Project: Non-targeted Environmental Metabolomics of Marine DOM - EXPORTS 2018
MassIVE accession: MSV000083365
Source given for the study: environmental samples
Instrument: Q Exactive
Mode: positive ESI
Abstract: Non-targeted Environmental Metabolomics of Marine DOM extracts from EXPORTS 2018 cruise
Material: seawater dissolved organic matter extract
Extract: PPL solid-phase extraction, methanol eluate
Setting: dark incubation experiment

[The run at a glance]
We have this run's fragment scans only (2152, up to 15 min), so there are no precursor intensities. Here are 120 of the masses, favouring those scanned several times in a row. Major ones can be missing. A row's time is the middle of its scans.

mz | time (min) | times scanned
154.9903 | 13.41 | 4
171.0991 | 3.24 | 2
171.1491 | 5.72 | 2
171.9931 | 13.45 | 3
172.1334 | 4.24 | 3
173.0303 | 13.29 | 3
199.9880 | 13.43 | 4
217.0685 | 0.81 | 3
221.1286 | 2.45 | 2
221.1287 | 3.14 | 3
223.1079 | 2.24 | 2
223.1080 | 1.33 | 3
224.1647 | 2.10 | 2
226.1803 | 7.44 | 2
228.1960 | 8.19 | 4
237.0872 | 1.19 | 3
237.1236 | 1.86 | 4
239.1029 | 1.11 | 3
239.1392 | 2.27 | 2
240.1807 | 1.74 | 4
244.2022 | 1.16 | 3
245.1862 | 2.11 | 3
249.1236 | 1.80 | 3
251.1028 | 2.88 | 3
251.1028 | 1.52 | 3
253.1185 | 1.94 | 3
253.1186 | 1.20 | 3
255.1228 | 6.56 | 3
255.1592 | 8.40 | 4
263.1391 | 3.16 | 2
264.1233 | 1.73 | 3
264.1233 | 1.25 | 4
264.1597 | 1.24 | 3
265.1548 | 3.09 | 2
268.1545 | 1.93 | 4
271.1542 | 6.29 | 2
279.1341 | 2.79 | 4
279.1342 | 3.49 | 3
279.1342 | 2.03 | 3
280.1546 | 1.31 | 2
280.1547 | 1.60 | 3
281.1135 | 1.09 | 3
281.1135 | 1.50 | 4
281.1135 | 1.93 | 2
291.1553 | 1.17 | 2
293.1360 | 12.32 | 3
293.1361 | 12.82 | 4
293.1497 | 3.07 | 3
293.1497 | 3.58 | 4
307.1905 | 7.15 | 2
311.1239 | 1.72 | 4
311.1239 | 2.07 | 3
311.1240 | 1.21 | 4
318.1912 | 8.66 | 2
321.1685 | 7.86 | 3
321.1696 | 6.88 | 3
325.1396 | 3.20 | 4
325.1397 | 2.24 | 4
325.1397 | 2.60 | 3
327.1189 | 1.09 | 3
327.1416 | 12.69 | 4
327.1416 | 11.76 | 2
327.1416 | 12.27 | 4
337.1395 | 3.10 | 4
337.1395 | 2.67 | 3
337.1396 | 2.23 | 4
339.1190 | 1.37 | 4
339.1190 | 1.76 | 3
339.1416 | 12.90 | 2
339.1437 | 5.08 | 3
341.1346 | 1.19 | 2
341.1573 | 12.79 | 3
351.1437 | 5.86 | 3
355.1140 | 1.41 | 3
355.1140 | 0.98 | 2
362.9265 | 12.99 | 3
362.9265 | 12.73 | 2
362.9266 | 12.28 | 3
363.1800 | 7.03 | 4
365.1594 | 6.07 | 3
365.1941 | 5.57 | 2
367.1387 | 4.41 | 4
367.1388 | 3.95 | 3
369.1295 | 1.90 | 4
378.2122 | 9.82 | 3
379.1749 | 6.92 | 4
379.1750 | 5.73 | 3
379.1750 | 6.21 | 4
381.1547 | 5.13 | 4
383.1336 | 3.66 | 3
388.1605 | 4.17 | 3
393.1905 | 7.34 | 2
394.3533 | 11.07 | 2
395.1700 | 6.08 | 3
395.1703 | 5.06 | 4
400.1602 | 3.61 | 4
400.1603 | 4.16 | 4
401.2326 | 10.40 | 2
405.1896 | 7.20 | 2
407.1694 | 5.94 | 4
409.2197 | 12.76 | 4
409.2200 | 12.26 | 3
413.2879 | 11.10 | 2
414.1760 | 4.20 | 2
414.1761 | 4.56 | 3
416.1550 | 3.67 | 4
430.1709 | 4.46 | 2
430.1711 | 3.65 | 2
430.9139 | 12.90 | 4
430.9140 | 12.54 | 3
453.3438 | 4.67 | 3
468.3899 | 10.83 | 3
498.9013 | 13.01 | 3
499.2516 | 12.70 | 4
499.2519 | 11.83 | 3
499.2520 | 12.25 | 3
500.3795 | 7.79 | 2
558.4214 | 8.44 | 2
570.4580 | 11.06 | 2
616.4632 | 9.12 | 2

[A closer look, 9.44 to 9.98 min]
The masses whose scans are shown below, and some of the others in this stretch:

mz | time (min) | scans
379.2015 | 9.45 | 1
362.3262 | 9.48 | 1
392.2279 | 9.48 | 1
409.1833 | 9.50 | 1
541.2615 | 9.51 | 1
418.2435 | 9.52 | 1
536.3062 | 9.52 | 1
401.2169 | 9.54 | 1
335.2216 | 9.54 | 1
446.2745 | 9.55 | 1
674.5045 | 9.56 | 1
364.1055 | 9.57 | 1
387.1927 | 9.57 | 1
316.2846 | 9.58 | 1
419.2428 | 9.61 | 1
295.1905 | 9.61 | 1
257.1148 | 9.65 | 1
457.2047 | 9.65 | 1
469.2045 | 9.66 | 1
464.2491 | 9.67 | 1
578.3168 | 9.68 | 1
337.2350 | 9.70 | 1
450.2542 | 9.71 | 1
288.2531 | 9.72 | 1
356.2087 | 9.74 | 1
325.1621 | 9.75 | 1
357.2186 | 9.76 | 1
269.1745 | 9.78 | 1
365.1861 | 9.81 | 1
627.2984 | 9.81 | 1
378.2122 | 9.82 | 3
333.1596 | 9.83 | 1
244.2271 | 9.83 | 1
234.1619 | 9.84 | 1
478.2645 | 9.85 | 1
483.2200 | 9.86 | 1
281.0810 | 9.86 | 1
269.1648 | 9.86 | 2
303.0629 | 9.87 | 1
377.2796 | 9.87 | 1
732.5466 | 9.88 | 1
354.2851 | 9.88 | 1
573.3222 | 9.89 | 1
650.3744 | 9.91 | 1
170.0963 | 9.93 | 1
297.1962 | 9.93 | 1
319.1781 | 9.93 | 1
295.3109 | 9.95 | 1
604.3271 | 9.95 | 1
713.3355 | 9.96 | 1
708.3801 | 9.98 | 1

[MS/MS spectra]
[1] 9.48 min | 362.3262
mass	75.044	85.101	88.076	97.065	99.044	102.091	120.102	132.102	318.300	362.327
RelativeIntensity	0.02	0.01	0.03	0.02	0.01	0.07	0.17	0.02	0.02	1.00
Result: Ion C20H44NO4+, likely [M]+ of C20H44NO4; structure open. Class: Organonitrogen compounds.
Peak assignments: 75.044 C3H7O2+ | 85.101 C6H13+ | 88.076 C4H10NO+ | 97.065 C6H9O+ | 99.044 C5H7O2+ | 102.091 C5H12NO+ | 120.102 C5H14NO2+ | 132.102 C6H14NO2+ | 318.300 C18H40NO3+ loss of C2H4O | 362.327 C20H44NO4+ (precursor)
Structure candidates for C20H44NO4 [M]+, most likely first: CCCCCCCCCCCCOCC(O)C[N+](C)(CCO)CCO, p=0.38 | something else, p=0.62

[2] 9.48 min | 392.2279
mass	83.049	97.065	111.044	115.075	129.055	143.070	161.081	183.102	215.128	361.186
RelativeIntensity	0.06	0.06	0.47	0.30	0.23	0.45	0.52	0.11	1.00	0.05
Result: Ion C18H34NO8+, likely [M+NH4]+ of C18H30O8; structure open.
Peak assignments: 83.049 C5H7O+ | 97.065 C6H9O+ | 111.044 C6H7O2+ | 115.075 C6H11O2+ | 129.055 C6H9O3+ | 143.070 C7H11O3+ | 161.081 C7H13O4+ | 183.102 C10H15O3+ | 215.128 C11H19O4+ | 361.186 C17H29O8+ loss of CH5N
Structure candidates for C18H30O8 [M+NH4]+, most likely first: COC(=O)CCCCC(=O)OCCCCOC(=O)CCCCC(=O)OC, p=0.31 | something else, p=0.69

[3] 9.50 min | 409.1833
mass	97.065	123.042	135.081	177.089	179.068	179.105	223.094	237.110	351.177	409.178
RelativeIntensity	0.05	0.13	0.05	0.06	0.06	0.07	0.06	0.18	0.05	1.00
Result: By mass alone: 135.081 C9H11O+, 97.065 C6H9O+.

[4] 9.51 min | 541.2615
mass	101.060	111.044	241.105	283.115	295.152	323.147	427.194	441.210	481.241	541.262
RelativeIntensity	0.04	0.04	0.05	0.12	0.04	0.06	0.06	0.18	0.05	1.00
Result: Ion C25H42NaO11+, likely [M+Na]+ of C25H42O11; structure open. This ion alone may not settle the call.
Peak assignments: 101.060 C5H9O2+ | 111.044 C6H7O2+ | 241.105 C10H18NaO5+ | 283.115 C12H20NaO6+ | 295.152 C14H24NaO5+ | 323.147 C15H24NaO6+ | 427.194 C19H32NaO9+ | 441.210 C20H34NaO9+ | 481.241 C23H38NaO9+ loss of C2H4O2 | 541.262 C25H42NaO11+ (precursor)

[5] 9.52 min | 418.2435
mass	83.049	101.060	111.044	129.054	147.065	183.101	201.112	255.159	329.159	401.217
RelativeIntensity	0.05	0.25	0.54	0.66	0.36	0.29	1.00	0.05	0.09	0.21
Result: Composition C20H36NO8+; not identified further.
Peak assignments: 83.049 C5H7O+ | 101.060 C5H9O2+ | 111.044 C6H7O2+ | 129.054 C6H9O3+ | 147.065 C6H11O4+ | 183.101 C10H15O3+ | 201.112 C10H17O4+ | 255.159 C14H23O4+ | 329.159 C16H25O7+ loss of C4H11NO | 401.217 C20H33O8+ loss of NH3

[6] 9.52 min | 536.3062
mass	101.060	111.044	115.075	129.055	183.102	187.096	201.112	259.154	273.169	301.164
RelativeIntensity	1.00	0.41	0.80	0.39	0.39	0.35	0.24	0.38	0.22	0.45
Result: Elutes with scan 4, and the two masses fit one molecule, C25H42O11, as [M+Na]+ there and [M+NH4]+ here. That would make the ion C25H46NO11+.
Peak assignments: 101.060 C5H9O2+ | 111.044 C6H7O2+ | 115.075 C6H11O2+ | 129.055 C6H9O3+ | 183.102 C10H15O3+ | 187.096 C9H15O4+ | 201.112 C10H17O4+ | 259.154 C13H23O5+ | 273.169 C14H25O5+ | 301.164 C15H25O6+

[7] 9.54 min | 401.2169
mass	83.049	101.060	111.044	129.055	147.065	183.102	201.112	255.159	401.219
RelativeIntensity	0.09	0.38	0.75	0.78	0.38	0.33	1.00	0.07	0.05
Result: Composition C20H33O8+; not identified further. Class: Carboxylic acids and derivatives.
Peak assignments: 83.049 C5H7O+ | 101.060 C5H9O2+ | 111.044 C6H7O2+ | 129.055 C6H9O3+ | 147.065 C6H11O4+ | 183.102 C10H15O3+ | 201.112 C10H17O4+ | 255.159 C14H23O4+ | 401.219 C20H33O8+ (precursor)

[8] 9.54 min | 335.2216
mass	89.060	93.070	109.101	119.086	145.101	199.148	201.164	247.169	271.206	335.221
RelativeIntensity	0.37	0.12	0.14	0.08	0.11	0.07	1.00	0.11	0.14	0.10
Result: Composition C20H31O4+; not identified further.
Peak assignments: 93.070 C7H9+ | 109.101 C8H13+ | 119.086 C9H11+ | 145.101 C11H13+ | 199.148 C15H19+ | 201.164 C15H21+ | 247.169 C16H23O2+ loss of C4H8O2 | 271.206 C19H27O+ loss of CH2O2 + H2O | 335.221 C20H31O4+ (precursor)

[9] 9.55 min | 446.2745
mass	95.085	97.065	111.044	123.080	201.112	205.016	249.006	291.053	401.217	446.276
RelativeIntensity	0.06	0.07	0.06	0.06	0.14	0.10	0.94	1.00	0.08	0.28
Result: Tentative composition C22H40NO8+. This spectrum alone may not be enough to confirm it. Much of the strong signal is not assigned to this ion.

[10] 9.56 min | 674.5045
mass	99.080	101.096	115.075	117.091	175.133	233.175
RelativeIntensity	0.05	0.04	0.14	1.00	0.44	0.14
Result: Likely PPG (11), CC(O)COC(C)COC(C)COC(C)COC(C)COC(C)COC(C)COC(C)COC(C)COC(C)COC(C)CO (C33H68O12, [M+NH4]+). Class: Organooxygen compounds.
Peak assignments: 99.080 C6H11O+ | 101.096 C6H13O+ | 115.075 C6H11O2+ | 117.091 C6H13O2+ | 175.133 C9H19O3+ | 233.175 C12H25O4+
Structure candidates for C33H68O12 [M+NH4]+, most likely first: PPG (11), CC(O)COC(C)COC(C)COC(C)COC(C)COC(C)COC(C)COC(C)COC(C)COC(C)COC(C)CO, p=0.71 | something else, p=0.29

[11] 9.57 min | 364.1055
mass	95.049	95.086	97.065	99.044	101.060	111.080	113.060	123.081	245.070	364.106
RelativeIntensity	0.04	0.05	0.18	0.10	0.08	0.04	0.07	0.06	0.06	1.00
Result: By mass alone: 123.081 C8H11O+, 113.060 C6H9O2+, 111.080 C7H11O+, 101.060 C5H9O2+, 99.044 C5H7O2+, 97.065 C6H9O+, 95.086 C7H11+, 95.049 C6H7O+. Tentative formulas, best first: C16H19N3O5P+ 0.17.

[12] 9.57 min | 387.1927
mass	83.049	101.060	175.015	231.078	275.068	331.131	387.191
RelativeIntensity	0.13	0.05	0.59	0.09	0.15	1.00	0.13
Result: Precursor loses C4H8 to 331.131. By mass alone: 101.060 C5H9O2+, 83.049 C5H7O+. Tentative formulas, best first: C19H32O6P+ 0.31.

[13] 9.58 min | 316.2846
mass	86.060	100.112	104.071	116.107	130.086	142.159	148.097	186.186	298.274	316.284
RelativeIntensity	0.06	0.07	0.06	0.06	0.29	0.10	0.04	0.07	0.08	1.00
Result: Composition C18H38NO3+; not identified further.
Peak assignments: 86.060 C4H8NO+ | 100.112 C6H14N+ | 104.071 C4H10NO2+ | 116.107 C6H14NO+ | 130.086 C6H12NO2+ | 142.159 C9H20N+ | 148.097 C6H14NO3+ | 186.186 C11H24NO+ | 298.274 C18H36NO2+ loss of H2O | 316.284 C18H38NO3+ (precursor)

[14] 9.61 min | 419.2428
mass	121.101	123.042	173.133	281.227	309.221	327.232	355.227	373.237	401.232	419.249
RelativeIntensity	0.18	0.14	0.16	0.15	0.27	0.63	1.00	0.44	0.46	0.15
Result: Composition C24H35O6+; not identified further.
Peak assignments: 121.101 C9H13+ | 173.133 C13H17+ | 281.227 C21H29+ | 309.221 C22H29O+ | 327.232 C22H31O2+ loss of C2H4O4 | 355.227 C23H31O3+ loss of CH2O2 + H2O | 373.237 C23H33O4+ loss of CH2O2 | 401.232 C24H33O5+ loss of H2O

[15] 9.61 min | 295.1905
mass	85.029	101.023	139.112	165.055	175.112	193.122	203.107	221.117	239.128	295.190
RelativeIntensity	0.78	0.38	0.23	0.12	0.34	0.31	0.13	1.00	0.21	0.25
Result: Ion C17H27O4+, likely [M+H]+ of C17H26O4; structure open.
Peak assignments: 85.029 C4H5O2+ | 101.023 C4H5O3+ | 139.112 C9H15O+ | 165.055 C9H9O3+ | 175.112 C12H15O+ | 193.122 C12H17O2+ | 221.117 C13H17O3+ loss of C4H10O | 239.128 C13H19O4+ loss of C4H8 | 295.190 C17H27O4+ (precursor)

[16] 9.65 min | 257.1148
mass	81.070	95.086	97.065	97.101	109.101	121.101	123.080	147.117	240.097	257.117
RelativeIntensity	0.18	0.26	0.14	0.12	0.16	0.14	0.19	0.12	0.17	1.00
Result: By mass alone: 147.117 C11H15+, 123.080 C8H11O+, 121.101 C9H13+, 109.101 C8H13+, 97.101 C7H13+, 97.065 C6H9O+, 95.086 C7H11+, 81.070 C6H9+. Tentative formulas, best first: C9H22O6P+ 0.35.

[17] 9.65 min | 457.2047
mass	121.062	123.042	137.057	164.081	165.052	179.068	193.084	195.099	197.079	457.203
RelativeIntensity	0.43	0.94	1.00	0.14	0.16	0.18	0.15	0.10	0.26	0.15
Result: Ion C20H34NaO10+, likely [M+Na]+ of C20H34O10; structure open.
Peak assignments: 121.062 C6H10NaO+ | 123.042 C5H8NaO2+ | 137.057 C6H10NaO2+ | 165.052 C7H10NaO3+ | 179.068 C8H12NaO3+ | 193.084 C9H14NaO3+ | 195.099 C9H16NaO3+ | 197.079 C8H14NaO4+ | 457.203 C20H34NaO10+ (precursor)

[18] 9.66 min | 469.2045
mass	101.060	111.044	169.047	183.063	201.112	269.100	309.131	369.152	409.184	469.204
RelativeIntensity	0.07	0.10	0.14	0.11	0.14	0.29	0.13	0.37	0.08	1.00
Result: Ion C21H34NaO10+, likely [M+Na]+ of C21H34O10; structure open. Class: Carboxylic acids and derivatives.
Peak assignments: 101.060 C5H9O2+ | 111.044 C6H7O2+ | 169.047 C6H10NaO4+ | 183.063 C7H12NaO4+ | 201.112 C10H17O4+ | 269.100 C11H18NaO6+ | 309.131 C14H22NaO6+ | 369.152 C16H26NaO8+ | 409.184 C19H30NaO8+ loss of C2H4O2 | 469.204 C21H34NaO10+ (precursor)

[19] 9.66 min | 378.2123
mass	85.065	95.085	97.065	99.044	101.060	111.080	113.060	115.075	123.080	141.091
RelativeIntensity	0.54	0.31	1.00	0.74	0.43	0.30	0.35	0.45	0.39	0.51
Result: Tentative composition C17H32NO8+.
Peak assignments: 85.065 C5H9O+ | 95.085 C7H11+ | 97.065 C6H9O+ | 99.044 C5H7O2+ | 101.060 C5H9O2+ | 111.080 C7H11O+ | 113.060 C6H9O2+ | 115.075 C6H11O2+ | 123.080 C8H11O+ | 141.091 C8H13O2+

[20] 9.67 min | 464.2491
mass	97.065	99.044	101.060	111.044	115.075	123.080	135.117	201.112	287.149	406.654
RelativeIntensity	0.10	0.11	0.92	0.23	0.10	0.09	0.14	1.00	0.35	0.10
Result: Appears at about the same time as scan 18, and together they fit one molecule, C21H34O10, as [M+Na]+ there and [M+NH4]+ here. That would make the ion C21H38NO10+.
Peak assignments: 97.065 C6H9O+ | 99.044 C5H7O2+ | 101.060 C5H9O2+ | 111.044 C6H7O2+ | 115.075 C6H11O2+ | 123.080 C8H11O+ | 135.117 C10H15+ | 201.112 C10H17O4+ | 287.149 C14H23O6+

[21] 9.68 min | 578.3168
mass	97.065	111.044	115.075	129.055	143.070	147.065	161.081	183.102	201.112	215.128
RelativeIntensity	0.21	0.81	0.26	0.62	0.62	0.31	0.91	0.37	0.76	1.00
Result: Ion C27H48NO12+, likely [M+NH4]+ of C27H44O12; structure open. Class: Carboxylic acids and derivatives.
Peak assignments: 97.065 C6H9O+ | 111.044 C6H7O2+ | 115.075 C6H11O2+ | 129.055 C6H9O3+ | 143.070 C7H11O3+ | 147.065 C6H11O4+ | 161.081 C7H13O4+ | 183.102 C10H15O3+ | 201.112 C10H17O4+ | 215.128 C11H19O4+
Structure candidates for C27H44O12 [M+NH4]+, most likely first: COC(=O)CCCCC(=O)OCCCCOC(=O)CCCCC(=O)OCCCCOC(=O)CCCCC(=O)O (in silico), p=0.15 | something else, p=0.85

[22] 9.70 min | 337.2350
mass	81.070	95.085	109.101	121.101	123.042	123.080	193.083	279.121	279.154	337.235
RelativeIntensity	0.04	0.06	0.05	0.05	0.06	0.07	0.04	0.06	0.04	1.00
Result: Ion C18H34NaO4+, likely [M+Na]+ of C18H34O4; structure open. This scan alone may not settle the call.
Peak assignments: 81.070 C6H9+ | 95.085 C7H11+ | 109.101 C8H13+ | 121.101 C9H13+ | 123.042 C5H8NaO2+ | 123.080 C8H11O+ | 193.083 C9H14NaO3+ | 337.235 C18H34NaO4+ (precursor)

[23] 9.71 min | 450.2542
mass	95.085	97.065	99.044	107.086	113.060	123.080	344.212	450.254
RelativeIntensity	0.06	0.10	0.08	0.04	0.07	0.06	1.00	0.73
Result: By mass alone: 123.080 C8H11O+, 113.060 C6H9O2+, 99.044 C5H7O2+, 97.065 C6H9O+, 95.085 C7H11+.

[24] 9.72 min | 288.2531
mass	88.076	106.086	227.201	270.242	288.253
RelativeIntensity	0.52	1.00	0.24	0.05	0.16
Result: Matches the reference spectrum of Lauryl diethanolamide. Formula C16H33NO3, ion [M+H]+, structure C(CC)CCCCCCCCC(=O)N(CCO)CCO. The spectrum does not place double bonds or branches. Class: Fatty Acyls.
Peak assignments: 88.076 C4H10NO+ | 106.086 C4H12NO2+ | 227.201 C14H27O2+ loss of C2H7NO | 270.242 C16H32NO2+ loss of H2O | 288.253 C16H34NO3+ (precursor)

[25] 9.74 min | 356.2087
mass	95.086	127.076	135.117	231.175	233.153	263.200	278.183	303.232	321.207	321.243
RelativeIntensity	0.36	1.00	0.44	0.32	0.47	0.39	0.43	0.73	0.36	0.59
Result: By mass alone: 135.117 C10H15+, 127.076 C7H11O2+, 95.086 C7H11+.

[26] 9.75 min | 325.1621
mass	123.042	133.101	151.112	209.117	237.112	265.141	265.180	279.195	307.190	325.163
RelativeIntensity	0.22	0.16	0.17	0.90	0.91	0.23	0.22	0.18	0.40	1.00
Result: Ion C15H26NaO6+, likely [M+Na]+ of C15H26O6; structure open.
Peak assignments: 123.042 C5H8NaO2+ | 133.101 C10H13+ | 151.112 C10H15O+ | 209.117 C12H17O3+ | 237.112 C13H17O4+ | 265.141 C13H22NaO4+ loss of C2H4O2 | 325.163 C15H26NaO6+ (precursor)

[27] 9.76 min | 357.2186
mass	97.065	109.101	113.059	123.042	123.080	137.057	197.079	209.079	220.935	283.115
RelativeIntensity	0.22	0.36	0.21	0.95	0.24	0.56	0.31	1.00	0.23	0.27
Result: By mass alone: 123.080 C8H11O+, 113.059 C6H9O2+, 109.101 C8H13+, 97.065 C6H9O+.

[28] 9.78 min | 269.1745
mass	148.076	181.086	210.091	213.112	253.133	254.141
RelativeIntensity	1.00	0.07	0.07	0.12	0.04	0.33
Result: Precursor loses C4H8 to 213.112.

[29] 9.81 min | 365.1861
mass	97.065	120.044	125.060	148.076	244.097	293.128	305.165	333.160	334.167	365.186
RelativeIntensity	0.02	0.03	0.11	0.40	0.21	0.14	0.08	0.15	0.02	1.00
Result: Ion C22H25N2O3+, likely [M+H]+ of C22H24N2O3; structure open. Class: Benzene and substituted derivatives.
Peak assignments: 97.065 C6H9O+ | 120.044 C7H6NO+ | 125.060 C7H9O2+ | 148.076 C9H10NO+ | 244.097 C14H14NO3+ | 293.128 C18H17N2O2+ loss of C4H8O | 305.165 C20H21N2O+ loss of C2H4O2 | 333.160 C21H21N2O2+ loss of CH4O | 365.186 C22H25N2O3+ (precursor)

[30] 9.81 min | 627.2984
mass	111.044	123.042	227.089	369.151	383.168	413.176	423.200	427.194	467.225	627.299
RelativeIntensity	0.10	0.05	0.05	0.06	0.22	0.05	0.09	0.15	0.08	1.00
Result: By mass alone: 111.044 C6H7O2+.

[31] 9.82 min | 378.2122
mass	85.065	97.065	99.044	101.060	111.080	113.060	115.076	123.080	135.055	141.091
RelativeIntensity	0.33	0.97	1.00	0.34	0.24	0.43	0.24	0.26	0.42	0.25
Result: Tentative composition C17H32NO8+.
Peak assignments: 85.065 C5H9O+ | 97.065 C6H9O+ | 99.044 C5H7O2+ | 101.060 C5H9O2+ | 111.080 C7H11O+ | 113.060 C6H9O2+ | 115.076 C6H11O2+ | 123.080 C8H11O+ | 141.091 C8H13O2+

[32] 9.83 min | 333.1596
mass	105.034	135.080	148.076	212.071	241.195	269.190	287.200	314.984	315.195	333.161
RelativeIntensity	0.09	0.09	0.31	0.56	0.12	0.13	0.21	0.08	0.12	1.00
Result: By mass alone: 135.080 C9H11O+.

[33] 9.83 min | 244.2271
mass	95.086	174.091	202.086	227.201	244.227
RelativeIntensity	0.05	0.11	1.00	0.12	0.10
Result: Composition C14H30NO2+; not identified further. This scan alone may not settle the call. Much of the strong signal is not assigned to this ion.

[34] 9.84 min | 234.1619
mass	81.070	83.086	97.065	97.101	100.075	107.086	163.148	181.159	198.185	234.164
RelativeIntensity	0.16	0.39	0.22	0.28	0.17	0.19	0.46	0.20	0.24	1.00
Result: Precursor loses HCl to 198.185. By mass alone: 163.148 C12H19+, 107.086 C8H11+, 100.075 C5H10NO+, 97.101 C7H13+, 97.065 C6H9O+, 83.086 C6H11+, 81.070 C6H9+.

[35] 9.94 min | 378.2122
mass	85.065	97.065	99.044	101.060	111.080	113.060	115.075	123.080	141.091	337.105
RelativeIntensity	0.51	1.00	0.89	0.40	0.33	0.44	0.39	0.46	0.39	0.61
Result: Tentative composition C17H32NO8+.
Peak assignments: 85.065 C5H9O+ | 97.065 C6H9O+ | 99.044 C5H7O2+ | 101.060 C5H9O2+ | 111.080 C7H11O+ | 113.060 C6H9O2+ | 115.075 C6H11O2+ | 123.080 C8H11O+ | 141.091 C8H13O2+
Structure candidates for C17H28O8 [M+NH4]+, most likely first: C(OCC(COCC1CO1)(COCC1CO1)COCC1CO1)C1CO1, p=0.23 | something else, p=0.77

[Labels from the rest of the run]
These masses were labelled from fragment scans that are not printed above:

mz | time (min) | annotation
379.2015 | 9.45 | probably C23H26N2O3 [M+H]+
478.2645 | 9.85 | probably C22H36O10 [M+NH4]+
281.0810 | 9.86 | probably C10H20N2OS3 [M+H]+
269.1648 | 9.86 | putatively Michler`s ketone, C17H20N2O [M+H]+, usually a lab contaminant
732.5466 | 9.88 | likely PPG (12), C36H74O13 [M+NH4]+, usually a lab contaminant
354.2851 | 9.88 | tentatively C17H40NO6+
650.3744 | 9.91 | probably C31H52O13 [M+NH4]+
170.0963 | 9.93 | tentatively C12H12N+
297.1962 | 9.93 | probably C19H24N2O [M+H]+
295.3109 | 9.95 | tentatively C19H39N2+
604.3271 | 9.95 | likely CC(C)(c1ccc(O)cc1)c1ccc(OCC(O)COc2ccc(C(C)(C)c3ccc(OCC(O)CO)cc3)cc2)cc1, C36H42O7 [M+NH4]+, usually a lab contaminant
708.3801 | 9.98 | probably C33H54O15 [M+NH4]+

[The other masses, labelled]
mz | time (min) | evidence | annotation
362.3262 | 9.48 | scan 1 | probably C20H44NO4 [M]+
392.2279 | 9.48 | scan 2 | probably C18H30O8 [M+NH4]+
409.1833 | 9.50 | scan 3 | unassigned
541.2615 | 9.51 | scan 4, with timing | probably [M+Na]+ of the molecule that gives 536.3062 (C25H42O11)
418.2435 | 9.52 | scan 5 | C20H36NO8+
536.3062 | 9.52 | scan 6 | probably C25H42O11 [M+NH4]+
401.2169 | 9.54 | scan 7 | C20H33O8+
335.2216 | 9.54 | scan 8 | C20H31O4+
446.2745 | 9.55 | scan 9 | tentatively C22H40NO8+ (the spectrum may be mixed)
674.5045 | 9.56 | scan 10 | likely PPG (11), C33H68O12 [M+NH4]+, usually a lab contaminant
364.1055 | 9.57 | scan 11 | unassigned
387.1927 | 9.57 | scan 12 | unassigned
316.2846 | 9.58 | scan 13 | C18H38NO3+
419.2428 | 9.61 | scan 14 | C24H35O6+
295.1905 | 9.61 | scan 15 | probably C17H26O4 [M+H]+
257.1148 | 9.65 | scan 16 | unassigned
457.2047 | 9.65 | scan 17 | probably C20H34O10 [M+Na]+
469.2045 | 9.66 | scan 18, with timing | probably [M+Na]+ of the molecule that gives 464.2491 (C21H34O10)
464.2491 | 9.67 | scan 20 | probably C21H34O10 [M+NH4]+
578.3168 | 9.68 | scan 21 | probably C27H44O12 [M+NH4]+
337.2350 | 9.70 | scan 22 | probably C18H34O4 [M+Na]+
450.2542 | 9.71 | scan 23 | unassigned
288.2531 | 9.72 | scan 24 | putatively Lauryl diethanolamide or an isomer, C16H33NO3 [M+H]+, usually a lab contaminant
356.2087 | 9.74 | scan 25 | unassigned
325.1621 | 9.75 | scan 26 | probably C15H26O6 [M+Na]+
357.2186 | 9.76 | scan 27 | unassigned
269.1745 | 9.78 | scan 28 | unassigned
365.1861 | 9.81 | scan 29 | probably C22H24N2O3 [M+H]+
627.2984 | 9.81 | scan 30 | unassigned
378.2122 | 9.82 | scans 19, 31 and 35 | tentatively C17H32NO8+
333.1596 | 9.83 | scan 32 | unassigned
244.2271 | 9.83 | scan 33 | probably C14H30NO2+ (the spectrum may be mixed)
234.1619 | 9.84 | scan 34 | unassigned
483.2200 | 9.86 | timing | probably [M+Na]+ of the molecule that gives 478.2645 (C22H36O10)
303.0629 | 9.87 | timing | probably [M+Na]+ of the molecule that gives 281.0810 (C10H20N2OS3)
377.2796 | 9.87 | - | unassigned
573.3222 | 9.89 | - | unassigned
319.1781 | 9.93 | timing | probably [M+Na]+ of the molecule that gives 297.1962 (C19H24N2O)
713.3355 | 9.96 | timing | probably [M+Na]+ of the molecule that gives 708.3801 (C33H54O15)

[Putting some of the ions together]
- At 9.52 min, 2 masses probably come from one molecule, C25H42O11: 536.3062 [M+NH4]+ and 541.2615 [M+Na]+.
- At 9.67 min, 2 masses probably come from one molecule, C21H34O10: 464.2491 [M+NH4]+ and 469.2045 [M+Na]+.
- At 9.85 min, 2 masses probably come from one molecule, C22H36O10: 478.2645 [M+NH4]+ and 483.2200 [M+Na]+.
- At 9.86 min, 2 masses probably come from one molecule, C10H20N2OS3: 281.0810 [M+H]+ and 303.0629 [M+Na]+.
- At 9.93 min, 2 masses probably come from one molecule, C19H24N2O: 297.1962 [M+H]+ and 319.1781 [M+Na]+.
- At 9.98 min, 2 masses probably come from one molecule, C33H54O15: 708.3801 [M+NH4]+ and 713.3355 [M+Na]+.